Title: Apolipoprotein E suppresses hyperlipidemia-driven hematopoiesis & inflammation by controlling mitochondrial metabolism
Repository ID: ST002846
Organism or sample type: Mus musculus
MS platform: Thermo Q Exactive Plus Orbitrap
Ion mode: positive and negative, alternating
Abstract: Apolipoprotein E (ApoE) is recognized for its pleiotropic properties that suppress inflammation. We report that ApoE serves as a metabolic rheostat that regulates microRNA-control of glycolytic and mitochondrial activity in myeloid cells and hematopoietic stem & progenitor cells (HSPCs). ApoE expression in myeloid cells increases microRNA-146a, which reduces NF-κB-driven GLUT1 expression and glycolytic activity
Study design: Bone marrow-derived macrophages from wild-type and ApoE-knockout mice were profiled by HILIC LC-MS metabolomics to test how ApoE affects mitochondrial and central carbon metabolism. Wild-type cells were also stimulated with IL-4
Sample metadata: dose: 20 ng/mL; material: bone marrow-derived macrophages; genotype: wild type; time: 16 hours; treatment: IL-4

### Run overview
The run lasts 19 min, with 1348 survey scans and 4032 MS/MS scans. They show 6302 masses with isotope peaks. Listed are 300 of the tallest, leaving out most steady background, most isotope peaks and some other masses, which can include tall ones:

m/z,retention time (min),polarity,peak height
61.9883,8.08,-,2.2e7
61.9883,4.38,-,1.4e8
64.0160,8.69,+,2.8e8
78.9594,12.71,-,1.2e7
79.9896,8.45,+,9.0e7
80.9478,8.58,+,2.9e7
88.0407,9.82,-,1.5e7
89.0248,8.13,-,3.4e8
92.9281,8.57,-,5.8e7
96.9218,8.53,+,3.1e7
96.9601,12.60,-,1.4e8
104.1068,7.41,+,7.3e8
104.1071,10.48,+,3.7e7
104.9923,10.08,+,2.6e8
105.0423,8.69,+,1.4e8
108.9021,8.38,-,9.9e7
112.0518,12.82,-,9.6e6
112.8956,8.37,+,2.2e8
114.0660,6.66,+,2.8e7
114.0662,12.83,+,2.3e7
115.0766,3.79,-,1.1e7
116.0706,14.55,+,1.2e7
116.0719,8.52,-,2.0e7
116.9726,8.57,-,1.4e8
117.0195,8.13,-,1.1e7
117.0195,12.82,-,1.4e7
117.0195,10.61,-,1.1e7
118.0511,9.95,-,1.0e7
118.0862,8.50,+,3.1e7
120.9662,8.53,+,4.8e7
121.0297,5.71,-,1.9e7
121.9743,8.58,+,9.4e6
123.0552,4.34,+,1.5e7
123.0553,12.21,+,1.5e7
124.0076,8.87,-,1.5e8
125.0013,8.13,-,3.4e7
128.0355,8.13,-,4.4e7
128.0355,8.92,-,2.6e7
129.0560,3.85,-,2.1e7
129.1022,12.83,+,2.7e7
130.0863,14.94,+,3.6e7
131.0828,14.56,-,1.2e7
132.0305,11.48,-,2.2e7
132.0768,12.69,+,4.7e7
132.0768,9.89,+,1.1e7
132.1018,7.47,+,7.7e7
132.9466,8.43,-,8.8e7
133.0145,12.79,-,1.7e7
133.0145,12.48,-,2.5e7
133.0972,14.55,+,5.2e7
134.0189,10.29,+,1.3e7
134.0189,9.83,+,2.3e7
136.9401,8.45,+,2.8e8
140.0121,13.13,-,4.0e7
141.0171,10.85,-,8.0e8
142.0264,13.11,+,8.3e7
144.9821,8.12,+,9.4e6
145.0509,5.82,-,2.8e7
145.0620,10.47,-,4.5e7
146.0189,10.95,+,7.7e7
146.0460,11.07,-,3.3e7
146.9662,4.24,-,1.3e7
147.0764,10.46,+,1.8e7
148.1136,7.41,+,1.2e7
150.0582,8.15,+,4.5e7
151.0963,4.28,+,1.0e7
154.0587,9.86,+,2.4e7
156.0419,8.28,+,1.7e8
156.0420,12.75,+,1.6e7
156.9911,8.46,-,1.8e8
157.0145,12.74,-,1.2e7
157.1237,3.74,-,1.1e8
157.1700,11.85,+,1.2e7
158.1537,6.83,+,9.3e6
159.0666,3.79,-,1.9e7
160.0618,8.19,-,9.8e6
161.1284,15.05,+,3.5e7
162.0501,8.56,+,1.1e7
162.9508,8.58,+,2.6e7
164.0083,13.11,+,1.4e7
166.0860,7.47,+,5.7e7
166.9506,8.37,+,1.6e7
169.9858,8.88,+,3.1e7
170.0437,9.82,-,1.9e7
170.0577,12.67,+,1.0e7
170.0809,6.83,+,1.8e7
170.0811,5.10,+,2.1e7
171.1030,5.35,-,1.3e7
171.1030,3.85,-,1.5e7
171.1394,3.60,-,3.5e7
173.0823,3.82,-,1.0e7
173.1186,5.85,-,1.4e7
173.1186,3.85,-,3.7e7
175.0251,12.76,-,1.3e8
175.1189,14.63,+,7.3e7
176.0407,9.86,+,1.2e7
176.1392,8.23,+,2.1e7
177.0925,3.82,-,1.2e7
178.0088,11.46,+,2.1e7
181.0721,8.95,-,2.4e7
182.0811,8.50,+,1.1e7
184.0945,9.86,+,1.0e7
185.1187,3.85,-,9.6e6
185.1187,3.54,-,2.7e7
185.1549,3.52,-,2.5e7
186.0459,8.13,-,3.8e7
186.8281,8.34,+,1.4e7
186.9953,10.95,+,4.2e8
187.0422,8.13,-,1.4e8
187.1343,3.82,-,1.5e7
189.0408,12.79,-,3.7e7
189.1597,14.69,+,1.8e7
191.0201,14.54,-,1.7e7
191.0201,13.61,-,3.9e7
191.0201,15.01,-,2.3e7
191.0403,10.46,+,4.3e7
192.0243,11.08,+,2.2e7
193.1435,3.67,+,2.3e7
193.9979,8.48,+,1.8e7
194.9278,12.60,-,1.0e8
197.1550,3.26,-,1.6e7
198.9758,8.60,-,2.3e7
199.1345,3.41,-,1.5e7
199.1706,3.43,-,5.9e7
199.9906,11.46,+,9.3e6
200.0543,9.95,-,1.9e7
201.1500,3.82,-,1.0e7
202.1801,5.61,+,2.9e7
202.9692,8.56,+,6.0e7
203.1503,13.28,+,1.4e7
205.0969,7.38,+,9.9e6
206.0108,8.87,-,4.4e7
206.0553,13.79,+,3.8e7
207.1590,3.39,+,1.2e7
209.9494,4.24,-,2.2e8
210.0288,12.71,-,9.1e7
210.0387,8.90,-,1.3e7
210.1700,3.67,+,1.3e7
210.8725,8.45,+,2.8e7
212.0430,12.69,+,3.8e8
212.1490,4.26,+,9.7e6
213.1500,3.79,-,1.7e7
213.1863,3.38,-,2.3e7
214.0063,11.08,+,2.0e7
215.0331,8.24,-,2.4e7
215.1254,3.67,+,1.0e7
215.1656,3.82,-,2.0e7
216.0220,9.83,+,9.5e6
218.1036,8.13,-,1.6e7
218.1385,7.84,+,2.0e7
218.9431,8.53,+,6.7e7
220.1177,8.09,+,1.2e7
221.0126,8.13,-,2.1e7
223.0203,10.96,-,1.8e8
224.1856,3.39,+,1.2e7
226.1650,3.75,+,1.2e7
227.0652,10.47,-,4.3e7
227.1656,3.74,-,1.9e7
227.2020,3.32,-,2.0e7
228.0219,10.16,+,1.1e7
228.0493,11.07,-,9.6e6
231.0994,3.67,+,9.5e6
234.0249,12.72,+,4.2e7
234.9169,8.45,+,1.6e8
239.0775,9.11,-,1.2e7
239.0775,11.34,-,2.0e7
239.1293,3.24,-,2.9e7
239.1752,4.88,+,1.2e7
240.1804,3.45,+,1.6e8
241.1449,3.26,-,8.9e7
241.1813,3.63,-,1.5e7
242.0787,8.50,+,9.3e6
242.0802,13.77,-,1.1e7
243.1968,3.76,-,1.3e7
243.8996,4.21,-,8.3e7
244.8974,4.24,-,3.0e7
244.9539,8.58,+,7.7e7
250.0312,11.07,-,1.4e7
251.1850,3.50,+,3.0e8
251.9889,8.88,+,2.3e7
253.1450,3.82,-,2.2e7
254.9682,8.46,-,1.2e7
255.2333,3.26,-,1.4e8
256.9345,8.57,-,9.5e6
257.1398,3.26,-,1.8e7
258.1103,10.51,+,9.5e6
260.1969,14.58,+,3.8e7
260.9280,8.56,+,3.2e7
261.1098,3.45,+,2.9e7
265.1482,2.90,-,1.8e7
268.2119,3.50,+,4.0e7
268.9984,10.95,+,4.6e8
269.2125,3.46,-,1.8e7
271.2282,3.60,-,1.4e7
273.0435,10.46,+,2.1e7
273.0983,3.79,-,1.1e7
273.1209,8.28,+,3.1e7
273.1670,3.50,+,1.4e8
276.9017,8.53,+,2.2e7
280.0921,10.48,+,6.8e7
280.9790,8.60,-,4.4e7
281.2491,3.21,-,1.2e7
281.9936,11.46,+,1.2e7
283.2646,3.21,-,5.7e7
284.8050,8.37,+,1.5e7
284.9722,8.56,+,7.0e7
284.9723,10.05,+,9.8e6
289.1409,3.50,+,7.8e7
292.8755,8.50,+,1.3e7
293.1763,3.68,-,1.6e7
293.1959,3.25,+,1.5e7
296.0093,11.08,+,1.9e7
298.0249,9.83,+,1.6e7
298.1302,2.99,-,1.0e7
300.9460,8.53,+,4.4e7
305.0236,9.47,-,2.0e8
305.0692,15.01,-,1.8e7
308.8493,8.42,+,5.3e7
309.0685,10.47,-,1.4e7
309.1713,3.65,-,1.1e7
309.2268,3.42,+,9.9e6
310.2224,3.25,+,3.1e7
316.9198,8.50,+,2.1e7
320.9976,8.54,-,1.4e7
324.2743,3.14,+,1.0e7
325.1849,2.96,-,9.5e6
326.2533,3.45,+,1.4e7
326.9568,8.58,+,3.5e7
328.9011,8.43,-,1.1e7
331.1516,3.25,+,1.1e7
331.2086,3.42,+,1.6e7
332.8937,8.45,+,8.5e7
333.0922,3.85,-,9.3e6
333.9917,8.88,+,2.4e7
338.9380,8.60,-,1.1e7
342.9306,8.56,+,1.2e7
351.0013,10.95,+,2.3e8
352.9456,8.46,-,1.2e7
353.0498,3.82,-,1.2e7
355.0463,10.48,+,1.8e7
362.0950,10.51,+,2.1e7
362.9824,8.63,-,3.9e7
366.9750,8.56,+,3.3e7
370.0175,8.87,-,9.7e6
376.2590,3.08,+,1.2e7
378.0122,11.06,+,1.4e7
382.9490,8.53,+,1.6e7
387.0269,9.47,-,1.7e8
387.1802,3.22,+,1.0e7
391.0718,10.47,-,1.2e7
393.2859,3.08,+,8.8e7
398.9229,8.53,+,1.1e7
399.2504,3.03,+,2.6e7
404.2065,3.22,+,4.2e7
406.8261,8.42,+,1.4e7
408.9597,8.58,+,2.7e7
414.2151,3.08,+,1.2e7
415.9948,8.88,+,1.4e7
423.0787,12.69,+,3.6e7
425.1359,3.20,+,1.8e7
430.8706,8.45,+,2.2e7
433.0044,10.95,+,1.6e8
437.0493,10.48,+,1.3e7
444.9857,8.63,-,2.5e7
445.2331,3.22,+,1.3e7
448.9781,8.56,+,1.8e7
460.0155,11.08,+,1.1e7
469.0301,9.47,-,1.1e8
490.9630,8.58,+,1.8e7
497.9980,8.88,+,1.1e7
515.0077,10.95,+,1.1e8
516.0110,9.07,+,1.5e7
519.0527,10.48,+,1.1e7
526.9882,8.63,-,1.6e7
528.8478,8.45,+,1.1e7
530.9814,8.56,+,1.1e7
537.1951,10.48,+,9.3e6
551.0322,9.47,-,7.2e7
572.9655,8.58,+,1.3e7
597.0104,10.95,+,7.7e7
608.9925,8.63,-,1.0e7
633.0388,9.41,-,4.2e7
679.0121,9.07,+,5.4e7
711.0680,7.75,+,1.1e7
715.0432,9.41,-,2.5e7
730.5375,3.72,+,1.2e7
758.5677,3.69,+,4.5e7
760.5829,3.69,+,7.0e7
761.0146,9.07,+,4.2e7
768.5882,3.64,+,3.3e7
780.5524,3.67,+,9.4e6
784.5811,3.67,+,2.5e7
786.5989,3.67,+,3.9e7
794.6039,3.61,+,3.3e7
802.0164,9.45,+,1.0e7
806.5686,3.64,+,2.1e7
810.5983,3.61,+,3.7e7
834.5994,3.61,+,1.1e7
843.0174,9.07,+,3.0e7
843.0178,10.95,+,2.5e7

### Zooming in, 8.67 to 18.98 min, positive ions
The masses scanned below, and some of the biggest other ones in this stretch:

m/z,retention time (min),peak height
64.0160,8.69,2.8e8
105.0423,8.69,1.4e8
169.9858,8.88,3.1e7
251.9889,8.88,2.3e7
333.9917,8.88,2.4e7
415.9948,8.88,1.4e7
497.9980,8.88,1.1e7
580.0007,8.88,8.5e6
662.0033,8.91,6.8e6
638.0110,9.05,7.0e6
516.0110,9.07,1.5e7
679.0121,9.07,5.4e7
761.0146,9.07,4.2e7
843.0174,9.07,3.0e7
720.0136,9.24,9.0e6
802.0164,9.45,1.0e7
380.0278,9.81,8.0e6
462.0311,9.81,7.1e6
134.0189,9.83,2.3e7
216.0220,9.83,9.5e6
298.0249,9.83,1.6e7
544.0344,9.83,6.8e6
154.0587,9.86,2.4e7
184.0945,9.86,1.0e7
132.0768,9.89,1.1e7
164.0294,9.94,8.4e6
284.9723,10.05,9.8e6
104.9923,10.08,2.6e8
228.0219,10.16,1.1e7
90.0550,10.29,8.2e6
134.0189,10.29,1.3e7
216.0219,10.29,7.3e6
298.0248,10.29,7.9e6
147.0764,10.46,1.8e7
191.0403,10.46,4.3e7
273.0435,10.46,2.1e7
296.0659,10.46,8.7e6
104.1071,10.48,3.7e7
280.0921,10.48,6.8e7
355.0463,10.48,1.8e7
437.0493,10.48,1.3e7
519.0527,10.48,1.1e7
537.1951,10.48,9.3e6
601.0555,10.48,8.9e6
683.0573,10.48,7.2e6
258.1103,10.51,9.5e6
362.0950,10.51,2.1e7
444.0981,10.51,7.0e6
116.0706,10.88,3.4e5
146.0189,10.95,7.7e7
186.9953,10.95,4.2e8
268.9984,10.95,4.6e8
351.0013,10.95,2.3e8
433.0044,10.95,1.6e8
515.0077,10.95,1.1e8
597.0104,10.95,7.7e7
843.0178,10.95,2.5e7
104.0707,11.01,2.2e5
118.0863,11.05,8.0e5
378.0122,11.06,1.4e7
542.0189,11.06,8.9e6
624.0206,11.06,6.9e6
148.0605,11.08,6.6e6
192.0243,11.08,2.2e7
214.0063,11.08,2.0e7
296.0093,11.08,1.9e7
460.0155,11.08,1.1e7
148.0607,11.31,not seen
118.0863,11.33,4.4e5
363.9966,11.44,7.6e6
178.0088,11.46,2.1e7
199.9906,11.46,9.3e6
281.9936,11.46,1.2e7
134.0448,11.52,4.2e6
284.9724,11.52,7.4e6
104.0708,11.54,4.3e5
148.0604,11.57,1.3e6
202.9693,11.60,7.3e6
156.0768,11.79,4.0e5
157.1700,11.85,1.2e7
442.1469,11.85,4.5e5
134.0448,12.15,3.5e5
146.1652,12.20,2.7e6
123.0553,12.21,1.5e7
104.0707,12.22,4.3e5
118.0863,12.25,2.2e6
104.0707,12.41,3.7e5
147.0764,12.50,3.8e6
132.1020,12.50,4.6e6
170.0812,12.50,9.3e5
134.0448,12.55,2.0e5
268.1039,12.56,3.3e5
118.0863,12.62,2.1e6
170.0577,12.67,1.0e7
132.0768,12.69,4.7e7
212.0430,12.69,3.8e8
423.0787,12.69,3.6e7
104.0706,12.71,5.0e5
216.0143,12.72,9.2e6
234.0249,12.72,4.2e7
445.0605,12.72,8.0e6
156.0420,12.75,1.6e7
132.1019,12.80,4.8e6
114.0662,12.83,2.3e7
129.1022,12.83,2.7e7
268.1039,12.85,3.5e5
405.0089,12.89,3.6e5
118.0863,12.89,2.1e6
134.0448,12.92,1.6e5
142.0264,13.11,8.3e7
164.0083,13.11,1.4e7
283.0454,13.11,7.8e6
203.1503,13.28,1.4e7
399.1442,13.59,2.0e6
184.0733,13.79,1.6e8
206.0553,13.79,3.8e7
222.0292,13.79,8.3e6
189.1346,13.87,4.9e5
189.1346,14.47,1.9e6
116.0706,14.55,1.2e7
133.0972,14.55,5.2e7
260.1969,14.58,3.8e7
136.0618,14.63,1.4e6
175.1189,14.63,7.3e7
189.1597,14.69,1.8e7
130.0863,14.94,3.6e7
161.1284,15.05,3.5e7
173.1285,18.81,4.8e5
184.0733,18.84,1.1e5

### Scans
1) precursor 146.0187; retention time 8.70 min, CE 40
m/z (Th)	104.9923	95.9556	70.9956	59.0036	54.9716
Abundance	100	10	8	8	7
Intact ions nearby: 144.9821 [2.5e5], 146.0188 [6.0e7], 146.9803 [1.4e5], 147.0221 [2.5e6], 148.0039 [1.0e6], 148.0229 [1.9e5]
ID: Formula only (level 4): ion C4H5FN3S+; adduct uncertain.
Peaks:
  m/z 104.9923 C2H2FN2S+ (C2H3N lost)
  m/z 70.9956 C3H3S+ (CH2FN3 lost)

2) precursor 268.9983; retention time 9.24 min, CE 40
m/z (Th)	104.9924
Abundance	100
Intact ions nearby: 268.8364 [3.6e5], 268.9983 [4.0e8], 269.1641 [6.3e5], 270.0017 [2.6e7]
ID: Probably not a sample metabolite as such: salt cluster ion, C6H9O6Na4+. A better scan would help confirm this. Confidence 0.95.

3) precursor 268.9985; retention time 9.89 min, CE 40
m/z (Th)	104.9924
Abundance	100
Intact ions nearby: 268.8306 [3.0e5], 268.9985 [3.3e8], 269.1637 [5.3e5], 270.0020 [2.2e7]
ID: Ranked ion formulas (unconfirmed): C8H5N4O5S+, score 0.09.

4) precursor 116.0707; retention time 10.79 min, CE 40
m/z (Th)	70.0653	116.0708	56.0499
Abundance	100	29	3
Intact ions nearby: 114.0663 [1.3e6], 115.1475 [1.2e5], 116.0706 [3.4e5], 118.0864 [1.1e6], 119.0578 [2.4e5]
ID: Ion formula C5H10NO2+; adduct and structure open. Confidence 0.99. Class: Carboxylic acids and derivatives.
Peaks:
  m/z 116.0708 C5H10NO2+ precursor
  m/z 70.0653 C4H8N+ (CH2O2 lost)
Possible structures for C5H9NO2 [M+H]+ (probability):
  0.12 2-imino-3-methylbutanoic acid, CC(C)C(=N)C(=O)O
  0.09 Proline, O=C(O)C1CCCN1
  0.05 Allylglycine, C=CCC(N)C(=O)O
  0.04 2-amino-3-methylbut-3-enoic acid, C=C(C)C(N)C(=O)O
  0.70 none of these

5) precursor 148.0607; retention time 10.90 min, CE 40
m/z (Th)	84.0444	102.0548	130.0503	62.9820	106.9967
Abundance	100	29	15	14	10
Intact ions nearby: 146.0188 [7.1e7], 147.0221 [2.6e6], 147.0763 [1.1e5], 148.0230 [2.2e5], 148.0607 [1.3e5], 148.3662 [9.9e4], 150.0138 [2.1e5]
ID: Best structure, with high confidence: glutamic acid, NC(CCC(=O)O)C(=O)O (C5H9NO4, [M+H]+). Confidence 0.91. Class: Carboxylic acids and derivatives.
Peaks:
  m/z 130.0503 C5H8NO3+ (H2O lost)
  m/z 102.0548 C4H8NO2+ (CH2O2 lost)
  m/z 84.0444 C4H6NO+ (CH2O2 + H2O lost)
Possible structures for C5H9NO4 [M+H]+ (probability):
  0.91 glutamic acid, NC(CCC(=O)O)C(=O)O
  0.09 none of these

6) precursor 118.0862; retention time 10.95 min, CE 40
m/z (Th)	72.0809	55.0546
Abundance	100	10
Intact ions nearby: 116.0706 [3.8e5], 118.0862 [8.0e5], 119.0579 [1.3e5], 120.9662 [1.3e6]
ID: Ion formula C5H12NO2+; adduct and structure open. Confidence 1.00. Class: Carboxylic acids and derivatives.
Peaks:
  m/z 72.0809 C4H10N+ (CH2O2 lost)
  m/z 55.0546 C4H7+ (CH5NO2 lost)

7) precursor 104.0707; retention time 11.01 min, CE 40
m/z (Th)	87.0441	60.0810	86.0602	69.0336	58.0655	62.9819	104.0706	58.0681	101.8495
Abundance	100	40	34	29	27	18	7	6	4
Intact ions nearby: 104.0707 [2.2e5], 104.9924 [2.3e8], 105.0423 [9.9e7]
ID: C4H10NO2+; most likely C4H9NO2 as [M+H]+. No structure assigned. Confidence 0.87.
Peaks:
  m/z 104.0706 C4H10NO2+ precursor
  m/z 87.0441 C4H7O2+ (NH3 lost)
  m/z 86.0602 C4H8NO+ (H2O lost)
  m/z 69.0336 C4H5O+ (H2O + NH3 lost)
  m/z 60.0810 C3H10N+ (CO2 lost)
  m/z 58.0655 C3H8N+ (CH2O2 lost)
Possible structures for C4H9NO2 [M+H]+ (probability):
  0.29 gamma-Aminobutyric acid, NCCCC(=O)O
  0.04 3-Aminobutanoic acid, CC(N)CC(=O)O
  0.67 none of these

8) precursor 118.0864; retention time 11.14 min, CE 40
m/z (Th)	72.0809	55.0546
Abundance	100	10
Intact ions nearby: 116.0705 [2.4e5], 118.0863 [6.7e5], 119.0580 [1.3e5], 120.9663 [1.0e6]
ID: Ion formula C5H12NO2+; adduct and structure open. Confidence 1.00. Class: Carboxylic acids and derivatives.
Peaks:
  m/z 72.0809 C4H10N+ (CH2O2 lost)
  m/z 55.0546 C4H7+ (CH5NO2 lost)

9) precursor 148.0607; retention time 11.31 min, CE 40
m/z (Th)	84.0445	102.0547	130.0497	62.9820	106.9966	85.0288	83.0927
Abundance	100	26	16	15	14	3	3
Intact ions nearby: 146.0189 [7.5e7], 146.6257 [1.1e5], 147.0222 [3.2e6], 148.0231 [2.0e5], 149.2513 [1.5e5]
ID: Best structure, with high confidence: glutamic acid, NC(CCC(=O)O)C(=O)O (C5H9NO4, [M+H]+). Confidence 0.91. Class: Carboxylic acids and derivatives.
Peaks:
  m/z 130.0497 C5H8NO3+ (H2O lost)
  m/z 102.0547 C4H8NO2+ (CH2O2 lost)
  m/z 84.0445 C4H6NO+ (CH2O2 + H2O lost)
Possible structures for C5H9NO4 [M+H]+ (probability):
  0.91 glutamic acid, NC(CCC(=O)O)C(=O)O
  0.09 none of these

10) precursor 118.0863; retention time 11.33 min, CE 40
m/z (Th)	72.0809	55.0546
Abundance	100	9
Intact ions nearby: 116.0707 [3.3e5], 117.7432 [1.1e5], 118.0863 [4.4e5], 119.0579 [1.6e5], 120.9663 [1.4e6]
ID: Ion formula C5H12NO2+; adduct and structure open. Confidence 1.00. Class: Carboxylic acids and derivatives.
Peaks:
  m/z 72.0809 C4H10N+ (CH2O2 lost)
  m/z 55.0546 C4H7+ (CH5NO2 lost)

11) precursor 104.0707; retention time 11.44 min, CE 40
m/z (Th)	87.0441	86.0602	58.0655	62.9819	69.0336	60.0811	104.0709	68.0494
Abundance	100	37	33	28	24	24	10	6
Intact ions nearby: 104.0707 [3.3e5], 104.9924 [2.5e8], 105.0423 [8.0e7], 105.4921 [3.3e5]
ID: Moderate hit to gamma-Aminobutyric acid, NCCCC(=O)O; C4H9NO2 as [M+H]+. The formula is firmer than the structure. The spectrum does not separate it from 3-aminoisobutanoic acid (CC(CN)C(=O)O). Belongs to Organic acids and derivatives > Carboxylic acids and derivatives.
Peaks:
  m/z 104.0709 C4H10NO2+ precursor
  m/z 87.0441 C4H7O2+ (NH3 lost)
  m/z 86.0602 C4H8NO+ (H2O lost)
  m/z 69.0336 C4H5O+ (H2O + NH3 lost)
  m/z 68.0494 C4H6N+ (2 H2O lost)
  m/z 60.0811 C3H10N+ (CO2 lost)

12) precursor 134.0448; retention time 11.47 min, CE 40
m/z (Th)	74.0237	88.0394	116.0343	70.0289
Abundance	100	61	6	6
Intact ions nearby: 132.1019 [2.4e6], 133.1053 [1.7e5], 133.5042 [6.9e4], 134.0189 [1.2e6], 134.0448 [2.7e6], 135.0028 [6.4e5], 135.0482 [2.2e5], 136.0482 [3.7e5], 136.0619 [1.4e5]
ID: Best structure, with high confidence: Aspartic acid, NC(CC(=O)O)C(=O)O (C4H7NO4, [M+H]+). Confidence 0.97. Class: Carboxylic acids and derivatives.
Peaks:
  m/z 116.0343 C4H6NO3+ (H2O lost)
  m/z 88.0394 C3H6NO2+ (CH2O2 lost)
  m/z 74.0237 C2H4NO2+ (C2H4O2 lost)
  m/z 70.0289 C3H4NO+ (CH2O2 + H2O lost)
Possible structures for C4H7NO4 [M+H]+ (probability):
  0.97 Aspartic acid, NC(CC(=O)O)C(=O)O
  0.03 none of these

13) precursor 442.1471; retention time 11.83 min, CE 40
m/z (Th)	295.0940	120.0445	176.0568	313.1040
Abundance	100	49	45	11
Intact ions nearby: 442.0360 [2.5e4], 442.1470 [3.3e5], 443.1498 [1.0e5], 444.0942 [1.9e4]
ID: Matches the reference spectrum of folic acid. Formula C19H19N7O6, ion [M+H]+, structure Nc1nc(=O)c2nc(CNc3ccc(C(=O)NC(CCC(=O)O)C(=O)O)cc3)cnc2[nH]1. Class: Organic acids and derivatives / Carboxylic acids and derivatives.
Peaks:
  m/z 313.1040 C14H13N6O3+
  m/z 176.0568 C7H6N5O+ (piece *Cc1cnc2[nH]c(N)nc(=O)c2n1)
  m/z 120.0445 C7H6NO+

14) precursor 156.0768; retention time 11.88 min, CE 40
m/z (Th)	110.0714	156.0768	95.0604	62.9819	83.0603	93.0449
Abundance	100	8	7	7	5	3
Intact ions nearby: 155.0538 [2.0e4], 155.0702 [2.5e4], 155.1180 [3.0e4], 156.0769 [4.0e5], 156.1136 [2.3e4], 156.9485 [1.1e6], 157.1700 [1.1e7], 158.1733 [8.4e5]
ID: Neutral formula C6H9N3O2 ([M+H]+); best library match histidine, SMILES NC(Cc1cnc[nH]1)C(=O)O. Compound class: Organic acids and derivatives > Carboxylic acids and derivatives.
Peaks:
  m/z 156.0768 C6H10N3O2+ precursor
  m/z 110.0714 C5H8N3+ histidine immonium
  m/z 95.0604 C5H7N2+ (CH3NO2 lost)
  m/z 93.0449 C5H5N2+ (CH5NO2 lost)
  m/z 83.0603 C4H7N2+ (piece *Cc1cnc[nH]1)

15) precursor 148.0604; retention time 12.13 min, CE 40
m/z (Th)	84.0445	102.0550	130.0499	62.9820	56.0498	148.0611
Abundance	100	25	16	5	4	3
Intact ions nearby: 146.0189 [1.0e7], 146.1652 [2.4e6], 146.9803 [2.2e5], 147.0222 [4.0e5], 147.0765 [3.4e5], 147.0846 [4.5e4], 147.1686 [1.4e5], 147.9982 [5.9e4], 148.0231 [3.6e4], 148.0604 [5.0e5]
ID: glutamic acid, C5H9NO4, [M+H]+, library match (level 2). SMILES NC(CCC(=O)O)C(=O)O. (Carboxylic acids and derivatives).
Peaks:
  m/z 148.0611 C5H10NO4+ precursor
  m/z 130.0499 C5H8NO3+ (H2O lost)
  m/z 102.0550 C4H8NO2+ (CH2O2 lost)
  m/z 84.0445 C4H6NO+ (CH2O2 + H2O lost)
  m/z 56.0498 C3H6N+ (C2H4O4 lost)

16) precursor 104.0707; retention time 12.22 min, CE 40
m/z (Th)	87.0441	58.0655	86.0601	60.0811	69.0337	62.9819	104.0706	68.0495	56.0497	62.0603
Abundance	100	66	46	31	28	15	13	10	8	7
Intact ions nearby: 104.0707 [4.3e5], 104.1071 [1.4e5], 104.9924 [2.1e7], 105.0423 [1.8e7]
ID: C4H10NO2+; most likely C4H9NO2 as [M+H]+. No structure assigned. Confidence 0.88.
Peaks:
  m/z 104.0706 C4H10NO2+ precursor
  m/z 87.0441 C4H7O2+ (NH3 lost)
  m/z 86.0601 C4H8NO+ (H2O lost)
  m/z 69.0337 C4H5O+ (H2O + NH3 lost)
  m/z 68.0495 C4H6N+ (2 H2O lost)
  m/z 62.0603 C2H8NO+ (C2H2O lost)
  m/z 60.0811 C3H10N+ (CO2 lost)
  m/z 58.0655 C3H8N+ (CH2O2 lost)
  m/z 56.0497 C3H6N+ (CH4O2 lost)

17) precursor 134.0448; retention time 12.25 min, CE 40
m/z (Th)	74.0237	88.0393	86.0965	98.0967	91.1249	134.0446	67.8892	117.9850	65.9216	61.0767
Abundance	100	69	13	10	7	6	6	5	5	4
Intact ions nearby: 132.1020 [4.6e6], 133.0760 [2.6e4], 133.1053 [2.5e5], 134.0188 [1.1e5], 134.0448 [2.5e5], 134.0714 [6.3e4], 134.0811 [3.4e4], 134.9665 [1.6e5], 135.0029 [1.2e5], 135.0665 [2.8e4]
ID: Best structure, with high confidence: Aspartic acid, NC(CC(=O)O)C(=O)O (C4H7NO4, [M+H]+). Confidence 0.94. Class: Carboxylic acids and derivatives.
Peaks:
  m/z 134.0446 C4H8NO4+ precursor
  m/z 88.0393 C3H6NO2+ (CH2O2 lost)
  m/z 74.0237 C2H4NO2+ (C2H4O2 lost)
Possible structures for C4H7NO4 [M+H]+ (probability):
  0.94 Aspartic acid, NC(CC(=O)O)C(=O)O
  0.06 none of these

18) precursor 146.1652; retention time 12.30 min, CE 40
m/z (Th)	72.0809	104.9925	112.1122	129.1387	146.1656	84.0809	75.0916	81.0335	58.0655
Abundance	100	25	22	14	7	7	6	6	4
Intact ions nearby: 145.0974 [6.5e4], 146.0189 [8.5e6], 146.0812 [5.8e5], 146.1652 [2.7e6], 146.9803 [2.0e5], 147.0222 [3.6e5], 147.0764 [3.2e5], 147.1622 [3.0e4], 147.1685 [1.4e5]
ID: [M+H]+, C7H19N3, NCCCNCCCCN, spermidine [level 2]. (Organic nitrogen compounds / Organonitrogen compounds).
Peaks:
  m/z 146.1656 C7H20N3+ precursor
  m/z 129.1387 C7H17N2+ (NH3 lost)
  m/z 75.0916 C3H11N2+ (C4H9N lost)
  m/z 72.0809 C4H10N+ (piece *CCCCN)
  m/z 58.0655 C3H8N+ (C4H12N2 lost)

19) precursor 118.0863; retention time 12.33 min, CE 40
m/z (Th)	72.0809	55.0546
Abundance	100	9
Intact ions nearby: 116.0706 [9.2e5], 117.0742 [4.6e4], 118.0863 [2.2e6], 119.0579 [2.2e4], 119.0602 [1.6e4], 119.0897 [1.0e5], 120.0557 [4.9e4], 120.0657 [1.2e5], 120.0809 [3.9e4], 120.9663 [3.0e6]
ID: Ion formula C5H12NO2+; adduct and structure open. Confidence 1.00. Class: Carboxylic acids and derivatives.
Peaks:
  m/z 72.0809 C4H10N+ (CH2O2 lost)
  m/z 55.0546 C4H7+ (CH5NO2 lost)

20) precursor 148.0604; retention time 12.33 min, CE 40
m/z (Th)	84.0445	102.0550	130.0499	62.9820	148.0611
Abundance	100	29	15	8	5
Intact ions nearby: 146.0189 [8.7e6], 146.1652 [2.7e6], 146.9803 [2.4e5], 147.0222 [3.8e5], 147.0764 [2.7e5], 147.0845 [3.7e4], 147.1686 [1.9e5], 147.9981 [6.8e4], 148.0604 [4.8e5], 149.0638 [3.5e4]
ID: glutamic acid, C5H9NO4, [M+H]+, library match (level 2). SMILES NC(CCC(=O)O)C(=O)O. (Organic acids and derivatives > Carboxylic acids and derivatives).
Peaks:
  m/z 148.0611 C5H10NO4+ precursor
  m/z 130.0499 C5H8NO3+ (H2O lost)
  m/z 102.0550 C4H8NO2+ (CH2O2 lost)
  m/z 84.0445 C4H6NO+ (CH2O2 + H2O lost)

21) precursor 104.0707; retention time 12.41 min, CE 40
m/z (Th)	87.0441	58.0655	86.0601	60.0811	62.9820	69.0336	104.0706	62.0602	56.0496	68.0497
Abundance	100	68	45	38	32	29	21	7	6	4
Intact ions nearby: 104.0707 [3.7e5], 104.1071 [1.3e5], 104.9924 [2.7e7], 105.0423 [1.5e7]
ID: C4H10NO2+; most likely C4H9NO2 as [M+H]+. No structure assigned. Confidence 0.87.
Peaks:
  m/z 104.0706 C4H10NO2+ precursor
  m/z 87.0441 C4H7O2+ (NH3 lost)
  m/z 86.0601 C4H8NO+ (H2O lost)
  m/z 69.0336 C4H5O+ (H2O + NH3 lost)
  m/z 68.0497 C4H6N+ (2 H2O lost)
  m/z 62.0602 C2H8NO+ (C2H2O lost)
  m/z 60.0811 C3H10N+ (CO2 lost)
  m/z 58.0655 C3H8N+ (CH2O2 lost)
  m/z 56.0496 C3H6N+ (CH4O2 lost)

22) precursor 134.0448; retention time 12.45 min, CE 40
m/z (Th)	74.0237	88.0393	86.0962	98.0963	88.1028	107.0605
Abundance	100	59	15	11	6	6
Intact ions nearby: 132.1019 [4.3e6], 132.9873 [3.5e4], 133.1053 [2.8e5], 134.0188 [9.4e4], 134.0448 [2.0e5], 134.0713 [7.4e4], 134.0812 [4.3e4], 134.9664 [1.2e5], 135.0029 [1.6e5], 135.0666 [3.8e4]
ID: Best structure, with high confidence: Aspartic acid, NC(CC(=O)O)C(=O)O (C4H7NO4, [M+H]+). Confidence 0.95. Class: Carboxylic acids and derivatives.
Peaks:
  m/z 88.0393 C3H6NO2+ (CH2O2 lost)
  m/z 74.0237 C2H4NO2+ (C2H4O2 lost)
Possible structures for C4H7NO4 [M+H]+ (probability):
  0.95 Aspartic acid, NC(CC(=O)O)C(=O)O
  0.05 none of these

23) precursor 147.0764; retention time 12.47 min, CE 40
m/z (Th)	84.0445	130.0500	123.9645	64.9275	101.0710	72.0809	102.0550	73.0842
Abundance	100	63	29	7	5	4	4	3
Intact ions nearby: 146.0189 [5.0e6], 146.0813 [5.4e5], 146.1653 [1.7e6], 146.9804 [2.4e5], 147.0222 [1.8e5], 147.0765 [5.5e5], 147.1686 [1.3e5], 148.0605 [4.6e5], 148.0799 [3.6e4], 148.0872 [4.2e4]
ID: Best structure, with high confidence: Glutamine, NC(=O)CCC(N)C(=O)O (C5H10N2O3, [M+H]+). Confidence 0.92. Class: Carboxylic acids and derivatives.
Peaks:
  m/z 130.0500 C5H8NO3+ (NH3 lost)
  m/z 102.0550 C4H8NO2+ (CH3NO lost)
  m/z 101.0710 C4H9N2O+ (CH2O2 lost)
  m/z 84.0445 C4H6NO+ (CH5NO2 lost)
  m/z 72.0809 C4H10N+ (CHNO3 lost)
Possible structures for C5H10N2O3 [M+H]+ (probability):
  0.92 Glutamine, NC(=O)CCC(N)C(=O)O
  0.08 none of these

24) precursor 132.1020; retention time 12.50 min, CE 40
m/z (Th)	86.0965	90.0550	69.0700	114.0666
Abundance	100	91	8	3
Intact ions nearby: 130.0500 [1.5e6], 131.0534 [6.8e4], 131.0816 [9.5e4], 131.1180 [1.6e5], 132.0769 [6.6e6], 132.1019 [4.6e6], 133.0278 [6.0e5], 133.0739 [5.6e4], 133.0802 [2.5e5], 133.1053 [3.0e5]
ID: C6H14NO2+; most likely C6H13NO2 as [M+H]+. No structure assigned. Confidence 0.97. Class: Carboxylic acids and derivatives.
Peaks:
  m/z 90.0550 C3H8NO2+ (C3H6 lost)
  m/z 86.0965 C5H12N+ (CH2O2 lost)
  m/z 69.0700 C5H9+ (CH5NO2 lost)
Possible structures for C6H13NO2 [M+H]+ (probability):
  0.27 Leucine, CC(C)CC(N)C(=O)O
  0.06 Isoleucine, CCC(C)C(N)C(=O)O
  0.67 none of these

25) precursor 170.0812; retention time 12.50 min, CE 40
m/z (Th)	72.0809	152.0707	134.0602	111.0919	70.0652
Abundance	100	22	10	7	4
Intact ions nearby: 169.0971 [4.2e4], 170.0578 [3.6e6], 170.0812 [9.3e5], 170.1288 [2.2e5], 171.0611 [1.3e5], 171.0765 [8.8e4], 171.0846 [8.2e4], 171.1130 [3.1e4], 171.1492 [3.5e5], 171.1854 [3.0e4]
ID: C8H12NO3+; most likely C8H11NO3 as [M+H]+. No structure assigned. Confidence 0.95.
Peaks:
  m/z 152.0707 C8H10NO2+ (H2O lost)
  m/z 134.0602 C8H8NO+ (2 H2O lost)
  m/z 72.0809 C4H10N+ (C4H2O3 lost)

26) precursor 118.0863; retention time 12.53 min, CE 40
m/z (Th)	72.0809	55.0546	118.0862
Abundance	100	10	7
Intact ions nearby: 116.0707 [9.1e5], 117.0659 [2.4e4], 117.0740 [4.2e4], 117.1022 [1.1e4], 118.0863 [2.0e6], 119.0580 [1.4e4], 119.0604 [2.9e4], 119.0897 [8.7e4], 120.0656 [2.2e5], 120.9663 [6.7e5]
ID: Ion formula C5H12NO2+; adduct and structure open. Confidence 1.00. Class: Carboxylic acids and derivatives.
Peaks:
  m/z 118.0862 C5H12NO2+ precursor
  m/z 72.0809 C4H10N+ (CH2O2 lost)
  m/z 55.0546 C4H7+ (CH5NO2 lost)

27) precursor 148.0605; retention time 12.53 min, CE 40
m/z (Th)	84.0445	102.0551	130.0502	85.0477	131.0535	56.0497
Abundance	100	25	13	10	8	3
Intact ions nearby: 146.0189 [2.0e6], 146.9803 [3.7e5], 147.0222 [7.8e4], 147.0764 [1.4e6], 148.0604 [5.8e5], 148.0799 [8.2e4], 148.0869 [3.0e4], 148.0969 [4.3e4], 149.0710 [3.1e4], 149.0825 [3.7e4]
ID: glutamic acid, C5H9NO4, [M+H]+, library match (level 2). SMILES NC(CCC(=O)O)C(=O)O. Compound class: Organic acids and derivatives / Carboxylic acids and derivatives.
Peaks:
  m/z 130.0502 C5H8NO3+ (H2O lost)
  m/z 102.0551 C4H8NO2+ (CH2O2 lost)
  m/z 84.0445 C4H6NO+ (CH2O2 + H2O lost)
  m/z 56.0497 C3H6N+ (C2H4O4 lost)

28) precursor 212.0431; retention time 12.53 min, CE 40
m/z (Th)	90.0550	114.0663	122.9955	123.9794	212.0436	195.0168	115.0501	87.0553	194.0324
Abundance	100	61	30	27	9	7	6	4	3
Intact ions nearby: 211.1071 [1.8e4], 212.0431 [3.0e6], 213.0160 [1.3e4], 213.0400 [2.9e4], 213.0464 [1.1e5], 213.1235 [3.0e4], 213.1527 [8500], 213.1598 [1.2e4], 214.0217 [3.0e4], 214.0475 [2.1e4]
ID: C4H10N3O5P, seen as [M+H]+. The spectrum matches Phosphocreatine, CN(CC(=O)O)C(=N)NP(=O)(O)O (MSI level 2). Belongs to Carboxylic acids and derivatives.
Peaks:
  m/z 212.0436 C4H11N3O5P+ precursor
  m/z 195.0168 C4H8N2O5P+ (NH3 lost)
  m/z 194.0324 C4H9N3O4P+ (H2O lost)
  m/z 123.9794 CH3NO4P+ (C3H8N2O lost)
  m/z 115.0501 C4H7N2O2+ (piece *C(=N)N(C)CC(=O)O)
  m/z 114.0663 C4H8N3O+ (H3PO4 lost)
  m/z 90.0550 C3H8NO2+
  m/z 87.0553 C3H7N2O+

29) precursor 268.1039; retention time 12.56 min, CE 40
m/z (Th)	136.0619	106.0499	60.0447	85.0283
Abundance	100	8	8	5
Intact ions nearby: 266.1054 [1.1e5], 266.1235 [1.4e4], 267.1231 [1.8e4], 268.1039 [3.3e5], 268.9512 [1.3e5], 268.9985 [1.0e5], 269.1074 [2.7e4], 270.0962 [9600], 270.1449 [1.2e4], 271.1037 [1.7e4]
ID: C10H14N5O4+; most likely C10H13N5O4 as [M+H]+. No structure assigned. Confidence 0.73.
Peaks:
  m/z 136.0619 C5H6N5+
  m/z 106.0499 C3H8NO3+
  m/z 85.0283 C4H5O2+
  m/z 60.0447 C2H6NO+
Possible structures for C10H13N5O4 [M+H]+ (probability):
  0.26 Adenosine, Nc1ncnc2c1ncn2C1OC(CO)C(O)C1O
  0.05 2-(hydroxymethyl)-5-(2-imino-1H-purin-9-yl)oxolane-3,4-diol, N=c1nc2c(c[nH]1)ncn2C1OC(CO)C(O)C1O
  0.69 none of these

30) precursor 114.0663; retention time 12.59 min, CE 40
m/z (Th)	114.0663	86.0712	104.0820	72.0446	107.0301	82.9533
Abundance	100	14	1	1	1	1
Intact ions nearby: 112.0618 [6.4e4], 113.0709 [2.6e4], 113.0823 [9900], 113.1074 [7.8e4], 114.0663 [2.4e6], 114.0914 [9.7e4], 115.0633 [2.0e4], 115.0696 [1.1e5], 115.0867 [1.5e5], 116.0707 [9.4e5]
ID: Ion formula C4H8N3O+; adduct and structure open. Possibly formed in the source. Confidence 1.00.
Peaks:
  m/z 114.0663 C4H8N3O+ precursor
  m/z 86.0712 C3H8N3+ (CO lost)
  m/z 72.0446 C3H6NO+ (CH2N2 lost)

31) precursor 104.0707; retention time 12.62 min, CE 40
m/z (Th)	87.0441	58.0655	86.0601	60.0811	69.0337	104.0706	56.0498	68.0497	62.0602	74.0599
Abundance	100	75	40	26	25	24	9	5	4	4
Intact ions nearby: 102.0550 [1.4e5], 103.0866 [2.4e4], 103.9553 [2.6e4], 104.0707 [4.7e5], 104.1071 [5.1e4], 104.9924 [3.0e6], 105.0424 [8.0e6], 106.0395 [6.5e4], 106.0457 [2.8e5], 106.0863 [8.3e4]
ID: C4H10NO2+; most likely C4H9NO2 as [M+H]+. No structure assigned. Confidence 0.89.
Peaks:
  m/z 104.0706 C4H10NO2+ precursor
  m/z 87.0441 C4H7O2+ (NH3 lost)
  m/z 86.0601 C4H8NO+ (H2O lost)
  m/z 69.0337 C4H5O+ (H2O + NH3 lost)
  m/z 68.0497 C4H6N+ (2 H2O lost)
  m/z 62.0602 C2H8NO+ (C2H2O lost)
  m/z 60.0811 C3H10N+ (CO2 lost)
  m/z 58.0655 C3H8N+ (CH2O2 lost)
  m/z 56.0498 C3H6N+ (CH4O2 lost)

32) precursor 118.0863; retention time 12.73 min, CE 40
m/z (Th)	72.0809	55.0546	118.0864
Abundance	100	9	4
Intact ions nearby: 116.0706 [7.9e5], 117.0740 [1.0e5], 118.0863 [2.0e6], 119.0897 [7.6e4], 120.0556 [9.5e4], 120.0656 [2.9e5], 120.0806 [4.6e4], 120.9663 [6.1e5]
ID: Ion formula C5H12NO2+; adduct and structure open. Confidence 1.00. Class: Carboxylic acids and derivatives.
Peaks:
  m/z 118.0864 C5H12NO2+ precursor
  m/z 72.0809 C4H10N+ (CH2O2 lost)
  m/z 55.0546 C4H7+ (CH5NO2 lost)

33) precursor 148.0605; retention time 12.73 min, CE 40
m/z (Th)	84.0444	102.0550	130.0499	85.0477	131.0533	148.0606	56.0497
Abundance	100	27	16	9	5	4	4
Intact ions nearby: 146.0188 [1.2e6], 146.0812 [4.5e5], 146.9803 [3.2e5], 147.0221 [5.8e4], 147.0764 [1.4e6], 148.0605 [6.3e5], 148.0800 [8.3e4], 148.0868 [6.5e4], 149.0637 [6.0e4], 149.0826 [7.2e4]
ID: Level 2: glutamic acid | C5H9NO4 | [M+H]+ | C(N)(CCC(=O)O)C(=O)O. (Organic acids and derivatives > Carboxylic acids and derivatives).
Peaks:
  m/z 148.0606 C5H10NO4+ precursor
  m/z 130.0499 C5H8NO3+ (H2O lost)
  m/z 102.0550 C4H8NO2+ (CH2O2 lost)
  m/z 84.0444 C4H6NO+ (CH2O2 + H2O lost)
  m/z 56.0497 C3H6N+ (C2H4O4 lost)

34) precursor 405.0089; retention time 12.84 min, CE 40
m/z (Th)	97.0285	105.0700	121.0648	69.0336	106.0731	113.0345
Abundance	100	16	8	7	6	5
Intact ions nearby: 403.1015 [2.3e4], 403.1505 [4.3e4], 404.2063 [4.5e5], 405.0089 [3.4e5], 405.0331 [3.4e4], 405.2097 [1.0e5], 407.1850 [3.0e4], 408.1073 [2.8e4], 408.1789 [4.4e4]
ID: Tentatively Uridine 5'-diphosphate, O=c1ccn(C2OC(COP(=O)(O)OP(=O)(O)O)C(O)C2O)c(=O)[nH]1 (C9H14N2O12P2, [M+H]+). Confidence 0.67. Class: Pyrimidine nucleotides.
Peaks:
  m/z 121.0648 C8H9O+
  m/z 113.0345 C4H5N2O2+
  m/z 105.0700 C8H9+
  m/z 97.0285 C5H5O2+
  m/z 69.0336 C4H5O+
Possible structures for C9H14N2O12P2 [M+H]+ (probability):
  0.67 Uridine 5'-diphosphate, O=c1ccn(C2OC(COP(=O)(O)OP(=O)(O)O)C(O)C2O)c(=O)[nH]1
  0.33 none of these

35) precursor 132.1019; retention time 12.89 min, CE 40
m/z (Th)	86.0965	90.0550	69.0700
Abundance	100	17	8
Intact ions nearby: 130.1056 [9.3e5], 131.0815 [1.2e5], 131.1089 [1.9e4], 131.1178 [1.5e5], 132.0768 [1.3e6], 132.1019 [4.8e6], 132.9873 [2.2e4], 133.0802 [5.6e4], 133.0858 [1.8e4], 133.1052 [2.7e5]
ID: C6H14NO2+; most likely C6H13NO2 as [M+H]+. No structure assigned. Confidence 0.97. Class: Carboxylic acids and derivatives.
Peaks:
  m/z 90.0550 C3H8NO2+ (C3H6 lost)
  m/z 86.0965 C5H12N+ (CH2O2 lost)
  m/z 69.0700 C5H9+ (CH5NO2 lost)
Possible structures for C6H13NO2 [M+H]+ (probability):
  0.28 Leucine, CC(C)CC(N)C(=O)O
  0.06 Isoleucine, CCC(C)C(N)C(=O)O
  0.66 none of these

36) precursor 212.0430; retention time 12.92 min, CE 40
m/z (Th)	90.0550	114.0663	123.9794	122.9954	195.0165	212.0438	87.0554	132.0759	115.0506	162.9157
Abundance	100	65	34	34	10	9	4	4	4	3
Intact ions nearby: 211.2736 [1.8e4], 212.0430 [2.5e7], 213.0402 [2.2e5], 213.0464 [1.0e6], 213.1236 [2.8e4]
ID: Level 2: Phosphocreatine | C4H10N3O5P | [M+H]+ | CN(CC(=O)O)C(=N)NP(=O)(O)O. (Carboxylic acids and derivatives).
Peaks:
  m/z 212.0438 C4H11N3O5P+ precursor
  m/z 195.0165 C4H8N2O5P+ (NH3 lost)
  m/z 132.0759 C4H10N3O2+ (piece *NC(=N)N(C)CC(=O)O)
  m/z 123.9794 CH3NO4P+ (C3H8N2O lost)
  m/z 115.0506 C4H7N2O2+ (piece *C(=N)N(C)CC(=O)O)
  m/z 114.0663 C4H8N3O+ (H3PO4 lost)
  m/z 90.0550 C3H8NO2+
  m/z 87.0554 C3H7N2O+

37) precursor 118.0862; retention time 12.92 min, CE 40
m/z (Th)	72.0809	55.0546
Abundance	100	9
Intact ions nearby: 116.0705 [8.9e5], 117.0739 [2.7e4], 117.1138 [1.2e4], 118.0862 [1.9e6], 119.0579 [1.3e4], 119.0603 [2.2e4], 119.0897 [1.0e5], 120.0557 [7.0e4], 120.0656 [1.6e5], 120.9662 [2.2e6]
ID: Ion formula C5H12NO2+; adduct and structure open. Confidence 1.00. Class: Carboxylic acids and derivatives.
Peaks:
  m/z 72.0809 C4H10N+ (CH2O2 lost)
  m/z 55.0546 C4H7+ (CH5NO2 lost)

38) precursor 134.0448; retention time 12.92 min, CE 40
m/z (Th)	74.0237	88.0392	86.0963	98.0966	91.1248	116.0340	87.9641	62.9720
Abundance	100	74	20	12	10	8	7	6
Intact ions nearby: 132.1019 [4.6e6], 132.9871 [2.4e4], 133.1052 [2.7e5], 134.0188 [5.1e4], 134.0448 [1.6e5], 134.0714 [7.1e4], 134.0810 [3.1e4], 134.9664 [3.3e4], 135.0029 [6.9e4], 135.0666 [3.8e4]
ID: Best structure, with high confidence: Aspartic acid, NC(CC(=O)O)C(=O)O (C4H7NO4, [M+H]+). Confidence 0.94. Class: Carboxylic acids and derivatives.
Peaks:
  m/z 116.0340 C4H6NO3+ (H2O lost)
  m/z 88.0392 C3H6NO2+ (CH2O2 lost)
  m/z 74.0237 C2H4NO2+ (C2H4O2 lost)
Possible structures for C4H7NO4 [M+H]+ (probability):
  0.94 Aspartic acid, NC(CC(=O)O)C(=O)O
  0.06 none of these

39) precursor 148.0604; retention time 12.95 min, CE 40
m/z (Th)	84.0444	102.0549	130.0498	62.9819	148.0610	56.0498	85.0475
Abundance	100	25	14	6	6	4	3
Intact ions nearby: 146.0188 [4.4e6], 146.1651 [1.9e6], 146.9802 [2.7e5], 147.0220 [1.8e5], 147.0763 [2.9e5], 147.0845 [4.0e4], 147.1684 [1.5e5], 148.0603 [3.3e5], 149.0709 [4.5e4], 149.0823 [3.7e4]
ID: Putatively glutamic acid (C5H9NO4, [M+H]+): C(N)(CCC(=O)O)C(=O)O. (Carboxylic acids and derivatives).
Peaks:
  m/z 148.0610 C5H10NO4+ precursor
  m/z 130.0498 C5H8NO3+ (H2O lost)
  m/z 102.0549 C4H8NO2+ (CH2O2 lost)
  m/z 84.0444 C4H6NO+ (CH2O2 + H2O lost)
  m/z 56.0498 C3H6N+ (C2H4O4 lost)

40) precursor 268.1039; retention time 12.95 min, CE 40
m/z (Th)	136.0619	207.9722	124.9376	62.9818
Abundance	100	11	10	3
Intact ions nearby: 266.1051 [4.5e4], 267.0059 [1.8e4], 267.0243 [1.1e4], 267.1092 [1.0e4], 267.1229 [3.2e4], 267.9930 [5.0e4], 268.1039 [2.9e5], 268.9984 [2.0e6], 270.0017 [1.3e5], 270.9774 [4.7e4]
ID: Ion formula C10H14N5O4+; adduct and structure open. Confidence 0.99.
Peaks:
  m/z 136.0619 C5H6N5+
Possible structures for C10H13N5O4 [M+H]+ (probability):
  0.30 Adenosine, Nc1ncnc2c1ncn2C1OC(CO)C(O)C1O
  0.06 2-(hydroxymethyl)-5-(2-imino-1H-purin-9-yl)oxolane-3,4-diol, N=c1nc2c(c[nH]1)ncn2C1OC(CO)C(O)C1O
  0.64 none of these

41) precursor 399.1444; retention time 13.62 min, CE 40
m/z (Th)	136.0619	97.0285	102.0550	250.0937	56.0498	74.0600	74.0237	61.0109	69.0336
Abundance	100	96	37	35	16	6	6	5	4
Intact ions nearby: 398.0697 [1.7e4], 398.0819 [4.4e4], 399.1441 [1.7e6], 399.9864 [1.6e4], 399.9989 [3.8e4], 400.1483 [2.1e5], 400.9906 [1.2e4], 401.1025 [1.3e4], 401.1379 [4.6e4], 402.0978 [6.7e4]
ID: Neutral formula C15H22N6O5S ([M+H]+); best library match S-adenosyl-L-methionine, SMILES C[S+](CCC(N)C(=O)[O-])CC1OC(n2cnc3c(N)ncnc32)C(O)C1O. Compound class: Nucleosides, nucleotides, and analogues / 5-deoxyribonucleosides.
Peaks:
  m/z 250.0937 C10H12N5O3+ (piece *CC1OC(n2cnc3c(N)ncnc32)C(O)C1O)
  m/z 136.0619 C5H6N5+ protonated adenine
  m/z 102.0550 C4H8NO2+
  m/z 97.0285 C5H5O2+
  m/z 74.0600 C3H8NO+
  m/z 74.0237 C2H4NO2+
  m/z 69.0336 C4H5O+
  m/z 61.0109 C2H5S+
  m/z 56.0498 C3H6N+

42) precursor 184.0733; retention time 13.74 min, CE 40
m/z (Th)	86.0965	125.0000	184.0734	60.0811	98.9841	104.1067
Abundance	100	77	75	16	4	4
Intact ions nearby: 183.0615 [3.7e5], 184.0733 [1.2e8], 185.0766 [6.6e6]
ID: Ion formula C5H15NO4P+; adduct and structure open. Confidence 1.00.
Peaks:
  m/z 184.0734 C5H15NO4P+ precursor
  m/z 125.0000 C2H6O4P+ (C3H9N lost)
  m/z 98.9841 H4O4P+ (C5H11N lost)
  m/z 86.0965 C5H12N+ (H3PO4 lost)
  m/z 60.0811 C3H10N+

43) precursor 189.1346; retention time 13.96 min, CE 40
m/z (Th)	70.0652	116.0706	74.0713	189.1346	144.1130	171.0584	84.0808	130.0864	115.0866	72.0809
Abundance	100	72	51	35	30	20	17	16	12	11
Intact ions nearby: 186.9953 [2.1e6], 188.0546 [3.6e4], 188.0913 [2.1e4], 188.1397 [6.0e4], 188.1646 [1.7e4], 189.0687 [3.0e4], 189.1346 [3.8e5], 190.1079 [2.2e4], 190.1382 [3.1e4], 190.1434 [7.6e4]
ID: Neutral formula C7H16N4O2 ([M+H]+); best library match Targinine, SMILES CN=C(N)NCCCC(N)C(=O)O. Compound class: Organic acids and derivatives > Carboxylic acids and derivatives.
Peaks:
  m/z 189.1346 C7H17N4O2+ precursor
  m/z 144.1130 C6H14N3O+ (CH3NO lost)
  m/z 116.0706 C5H10NO2+ (piece *CCCC(N)C(=O)O)
  m/z 115.0866 C5H11N2O+ (C2H6N2O lost)
  m/z 72.0809 C4H10N+
  m/z 70.0652 C4H8N+

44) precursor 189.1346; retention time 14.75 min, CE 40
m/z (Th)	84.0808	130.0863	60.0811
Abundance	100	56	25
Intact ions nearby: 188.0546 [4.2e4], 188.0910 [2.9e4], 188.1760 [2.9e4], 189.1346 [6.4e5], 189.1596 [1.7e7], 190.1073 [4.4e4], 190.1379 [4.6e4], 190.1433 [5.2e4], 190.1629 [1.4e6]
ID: Ion formula C7H17N4O2+; adduct and structure open. Confidence 1.00. Class: Carboxylic acids and derivatives.
Peaks:
  m/z 130.0863 C6H12NO2+ (CH5N3 lost)
  m/z 84.0808 C5H10N+
  m/z 60.0811 C3H10N+

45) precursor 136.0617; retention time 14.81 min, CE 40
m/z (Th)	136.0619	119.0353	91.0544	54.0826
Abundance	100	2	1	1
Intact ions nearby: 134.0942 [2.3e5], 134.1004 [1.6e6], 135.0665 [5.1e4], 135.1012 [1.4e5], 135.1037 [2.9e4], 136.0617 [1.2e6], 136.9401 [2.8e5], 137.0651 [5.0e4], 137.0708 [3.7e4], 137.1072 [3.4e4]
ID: Ion formula C5H6N5+; adduct and structure open. Possibly formed in the source. Confidence 1.00.
Peaks:
  m/z 136.0619 C5H6N5+ precursor
  m/z 119.0353 C5H3N4+ (NH3 lost)

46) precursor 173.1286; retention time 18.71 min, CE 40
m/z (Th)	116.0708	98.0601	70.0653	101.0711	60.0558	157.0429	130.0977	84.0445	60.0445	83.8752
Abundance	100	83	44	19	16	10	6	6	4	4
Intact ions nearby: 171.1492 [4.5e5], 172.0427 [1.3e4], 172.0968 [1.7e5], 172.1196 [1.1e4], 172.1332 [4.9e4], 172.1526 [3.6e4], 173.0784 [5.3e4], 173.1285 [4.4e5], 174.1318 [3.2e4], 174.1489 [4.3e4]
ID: Ion formula C8H17N2O2+; adduct and structure open. Confidence 0.97.
Peaks:
  m/z 116.0708 C5H10NO2+ (C3H7N lost)
  m/z 101.0711 C4H9N2O+ (C4H8O lost)
  m/z 98.0601 C5H8NO+ (C3H9NO lost)
  m/z 84.0445 C4H6NO+ (C4H11NO lost)
  m/z 70.0653 C4H8N+
  m/z 60.0445 C2H6NO+

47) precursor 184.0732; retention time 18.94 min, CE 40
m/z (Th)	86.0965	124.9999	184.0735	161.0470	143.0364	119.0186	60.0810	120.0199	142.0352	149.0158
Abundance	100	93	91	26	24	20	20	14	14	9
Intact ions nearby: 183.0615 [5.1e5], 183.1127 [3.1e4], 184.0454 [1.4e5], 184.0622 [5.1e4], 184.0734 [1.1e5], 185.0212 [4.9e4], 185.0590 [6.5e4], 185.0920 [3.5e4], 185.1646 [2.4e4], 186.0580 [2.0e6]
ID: Ion formula C5H15NO4P+; adduct and structure open. Confidence 1.00. Class: Organic phosphoric acids and derivatives.
Peaks:
  m/z 184.0735 C5H15NO4P+ precursor
  m/z 124.9999 C2H6O4P+ (C3H9N lost)
  m/z 86.0965 C5H12N+ (H3PO4 lost)
  m/z 60.0810 C3H10N+

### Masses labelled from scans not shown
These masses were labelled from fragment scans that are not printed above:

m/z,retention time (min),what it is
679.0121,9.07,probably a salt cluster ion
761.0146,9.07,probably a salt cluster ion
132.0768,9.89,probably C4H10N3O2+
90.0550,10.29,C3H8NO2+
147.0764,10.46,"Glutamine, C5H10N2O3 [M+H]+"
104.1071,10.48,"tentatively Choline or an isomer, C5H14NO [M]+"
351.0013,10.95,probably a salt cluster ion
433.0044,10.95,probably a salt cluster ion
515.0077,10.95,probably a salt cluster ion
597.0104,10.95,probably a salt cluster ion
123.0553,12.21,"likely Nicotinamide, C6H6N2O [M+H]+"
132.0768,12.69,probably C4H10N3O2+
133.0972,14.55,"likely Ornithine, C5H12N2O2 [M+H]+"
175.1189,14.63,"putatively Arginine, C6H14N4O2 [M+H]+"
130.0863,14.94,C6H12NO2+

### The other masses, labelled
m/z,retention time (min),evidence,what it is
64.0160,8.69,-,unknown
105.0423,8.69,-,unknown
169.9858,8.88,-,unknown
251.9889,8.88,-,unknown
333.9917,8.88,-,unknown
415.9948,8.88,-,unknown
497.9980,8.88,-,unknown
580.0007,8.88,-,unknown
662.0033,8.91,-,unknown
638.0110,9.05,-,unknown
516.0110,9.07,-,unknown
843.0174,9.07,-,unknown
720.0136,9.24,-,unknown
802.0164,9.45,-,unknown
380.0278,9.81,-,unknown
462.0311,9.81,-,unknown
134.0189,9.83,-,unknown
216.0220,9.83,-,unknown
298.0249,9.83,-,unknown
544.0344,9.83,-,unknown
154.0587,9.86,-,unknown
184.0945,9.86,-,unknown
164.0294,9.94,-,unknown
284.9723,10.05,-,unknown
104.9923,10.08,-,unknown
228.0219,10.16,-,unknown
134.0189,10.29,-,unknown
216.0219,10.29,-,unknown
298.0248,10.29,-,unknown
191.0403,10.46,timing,probably [M+2Na-H]+ of the molecule that gives 147.0764 (Glutamine)
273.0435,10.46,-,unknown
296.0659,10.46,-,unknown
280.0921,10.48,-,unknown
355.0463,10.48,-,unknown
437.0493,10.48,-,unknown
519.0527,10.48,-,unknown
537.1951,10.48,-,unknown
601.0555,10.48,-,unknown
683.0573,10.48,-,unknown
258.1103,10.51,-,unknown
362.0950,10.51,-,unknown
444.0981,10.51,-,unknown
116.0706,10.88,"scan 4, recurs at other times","C5H10NO2+ (perhaps background, or a peak's tail)"
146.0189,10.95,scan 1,C4H5FN3S+
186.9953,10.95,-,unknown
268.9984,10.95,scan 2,probably a salt cluster ion
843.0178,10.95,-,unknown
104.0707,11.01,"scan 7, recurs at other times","probably C4H9NO2 [M+H]+ (perhaps background, or a peak's tail)"
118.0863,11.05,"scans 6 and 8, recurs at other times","C5H12NO2+ (perhaps background, or a peak's tail)"
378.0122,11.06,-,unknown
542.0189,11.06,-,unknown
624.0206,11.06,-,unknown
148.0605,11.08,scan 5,"glutamic acid, C5H9NO4 [M+H]+"
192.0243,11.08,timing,probably [M+2Na-H]+ of the molecule that gives 148.0605 (glutamic acid)
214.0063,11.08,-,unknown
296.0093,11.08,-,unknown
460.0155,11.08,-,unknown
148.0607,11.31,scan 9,"glutamic acid, C5H9NO4 [M+H]+ (not in the survey scan, so doubtful)"
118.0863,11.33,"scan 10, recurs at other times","C5H12NO2+ (perhaps background, or a peak's tail)"
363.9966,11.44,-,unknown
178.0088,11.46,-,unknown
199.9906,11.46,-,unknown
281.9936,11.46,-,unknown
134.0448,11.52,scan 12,"Aspartic acid, C4H7NO4 [M+H]+"
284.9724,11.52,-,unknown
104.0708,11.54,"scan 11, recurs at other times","tentatively gamma-Aminobutyric acid or an isomer, C4H9NO2 [M+H]+ (perhaps background, or a peak's tail)"
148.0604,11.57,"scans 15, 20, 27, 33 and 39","putatively glutamic acid, C5H9NO4 [M+H]+"
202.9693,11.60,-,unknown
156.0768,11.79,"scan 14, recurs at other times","putatively histidine, C6H9N3O2 [M+H]+ (perhaps background, or a peak's tail)"
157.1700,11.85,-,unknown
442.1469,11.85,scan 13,"putatively folic acid, C19H19N7O6 [M+H]+"
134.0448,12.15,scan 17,"Aspartic acid, C4H7NO4 [M+H]+"
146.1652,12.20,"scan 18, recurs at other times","putatively spermidine, C7H19N3 [M+H]+ (perhaps background, or a peak's tail)"
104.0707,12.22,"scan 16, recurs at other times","probably C4H9NO2 [M+H]+ (perhaps background, or a peak's tail)"
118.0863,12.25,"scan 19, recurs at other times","C5H12NO2+ (perhaps background, or a peak's tail)"
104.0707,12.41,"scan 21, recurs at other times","probably C4H9NO2 [M+H]+ (perhaps background, or a peak's tail)"
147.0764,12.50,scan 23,"Glutamine, C5H10N2O3 [M+H]+"
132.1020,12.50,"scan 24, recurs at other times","probably C6H13NO2 [M+H]+ (perhaps background, or a peak's tail)"
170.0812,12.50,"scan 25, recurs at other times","probably C8H11NO3 [M+H]+ (perhaps background, or a peak's tail)"
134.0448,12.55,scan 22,"Aspartic acid, C4H7NO4 [M+H]+"
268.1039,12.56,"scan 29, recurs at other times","probably C10H13N5O4 [M+H]+ (perhaps background, or a peak's tail)"
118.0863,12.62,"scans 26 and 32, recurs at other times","C5H12NO2+ (perhaps background, or a peak's tail)"
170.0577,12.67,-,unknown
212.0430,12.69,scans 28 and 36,"putatively Phosphocreatine, C4H10N3O5P [M+H]+"
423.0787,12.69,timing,probably [2M+H]+ of the molecule that gives 212.0430 (putatively Phosphocreatine)
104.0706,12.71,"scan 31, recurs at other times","probably C4H9NO2 [M+H]+ (perhaps background, or a peak's tail)"
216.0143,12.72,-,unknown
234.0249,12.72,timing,probably [M+Na]+ of the molecule that gives 212.0430 (putatively Phosphocreatine)
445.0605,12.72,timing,probably [2M+Na]+ of the molecule that gives 212.0430 (putatively Phosphocreatine)
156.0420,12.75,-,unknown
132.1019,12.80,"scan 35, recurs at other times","probably C6H13NO2 [M+H]+ (perhaps background, or a peak's tail)"
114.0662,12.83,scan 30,C4H8N3O+
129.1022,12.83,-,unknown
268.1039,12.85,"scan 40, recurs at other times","C10H14N5O4+ (perhaps background, or a peak's tail)"
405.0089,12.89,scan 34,"tentatively Uridine 5'-diphosphate, C9H14N2O12P2 [M+H]+"
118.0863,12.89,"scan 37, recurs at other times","C5H12NO2+ (perhaps background, or a peak's tail)"
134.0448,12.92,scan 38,"Aspartic acid, C4H7NO4 [M+H]+"
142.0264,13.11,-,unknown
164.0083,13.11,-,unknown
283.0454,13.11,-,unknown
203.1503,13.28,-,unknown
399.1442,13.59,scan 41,"putatively S-adenosyl-L-methionine, C15H22N6O5S [M+H]+"
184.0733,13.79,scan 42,"C5H15NO4P+, which with 206.0553 and 222.0292 fits [M+H]+ of C5H14NO4P"
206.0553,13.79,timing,probably [M+Na]+ of the molecule that gives 184.0733 (C5H14NO4P)
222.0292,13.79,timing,probably [M+K]+ of the molecule that gives 184.0733 (C5H14NO4P)
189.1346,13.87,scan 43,"putatively Targinine, C7H16N4O2 [M+H]+"
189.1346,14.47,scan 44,C7H17N4O2+
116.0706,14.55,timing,probably [M+H-NH3]+ of the molecule that gives 133.0972 (likely Ornithine)
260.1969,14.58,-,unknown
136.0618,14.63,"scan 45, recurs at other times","C5H6N5+ (perhaps background, or a peak's tail)"
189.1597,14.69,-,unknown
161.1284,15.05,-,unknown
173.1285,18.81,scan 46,C8H17N2O2+
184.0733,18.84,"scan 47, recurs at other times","C5H15NO4P+ (perhaps background, or a peak's tail)"

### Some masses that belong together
- At 10.46 min, 2 masses probably come from one molecule, Glutamine (C5H10N2O3): 147.0764 [M+H]+ and 191.0403 [M+2Na-H]+.
- At 11.08 min, 2 masses probably come from one molecule, glutamic acid (C5H9NO4): 148.0605 [M+H]+ and 192.0243 [M+2Na-H]+.
- At 12.69 min, 4 masses probably come from one molecule, putatively Phosphocreatine (C4H10N3O5P): 212.0430 [M+H]+, 234.0249 [M+Na]+, 423.0787 [2M+H]+ and 445.0605 [2M+Na]+.
- At 13.79 min, 3 masses probably come from one molecule, C5H14NO4P: 184.0733 [M+H]+, 206.0553 [M+Na]+ and 222.0292 [M+K]+.
- At 14.55 min, 2 masses probably come from one molecule, likely Ornithine (C5H12N2O2): 133.0972 [M+H]+ and 116.0706 [M+H-NH3]+.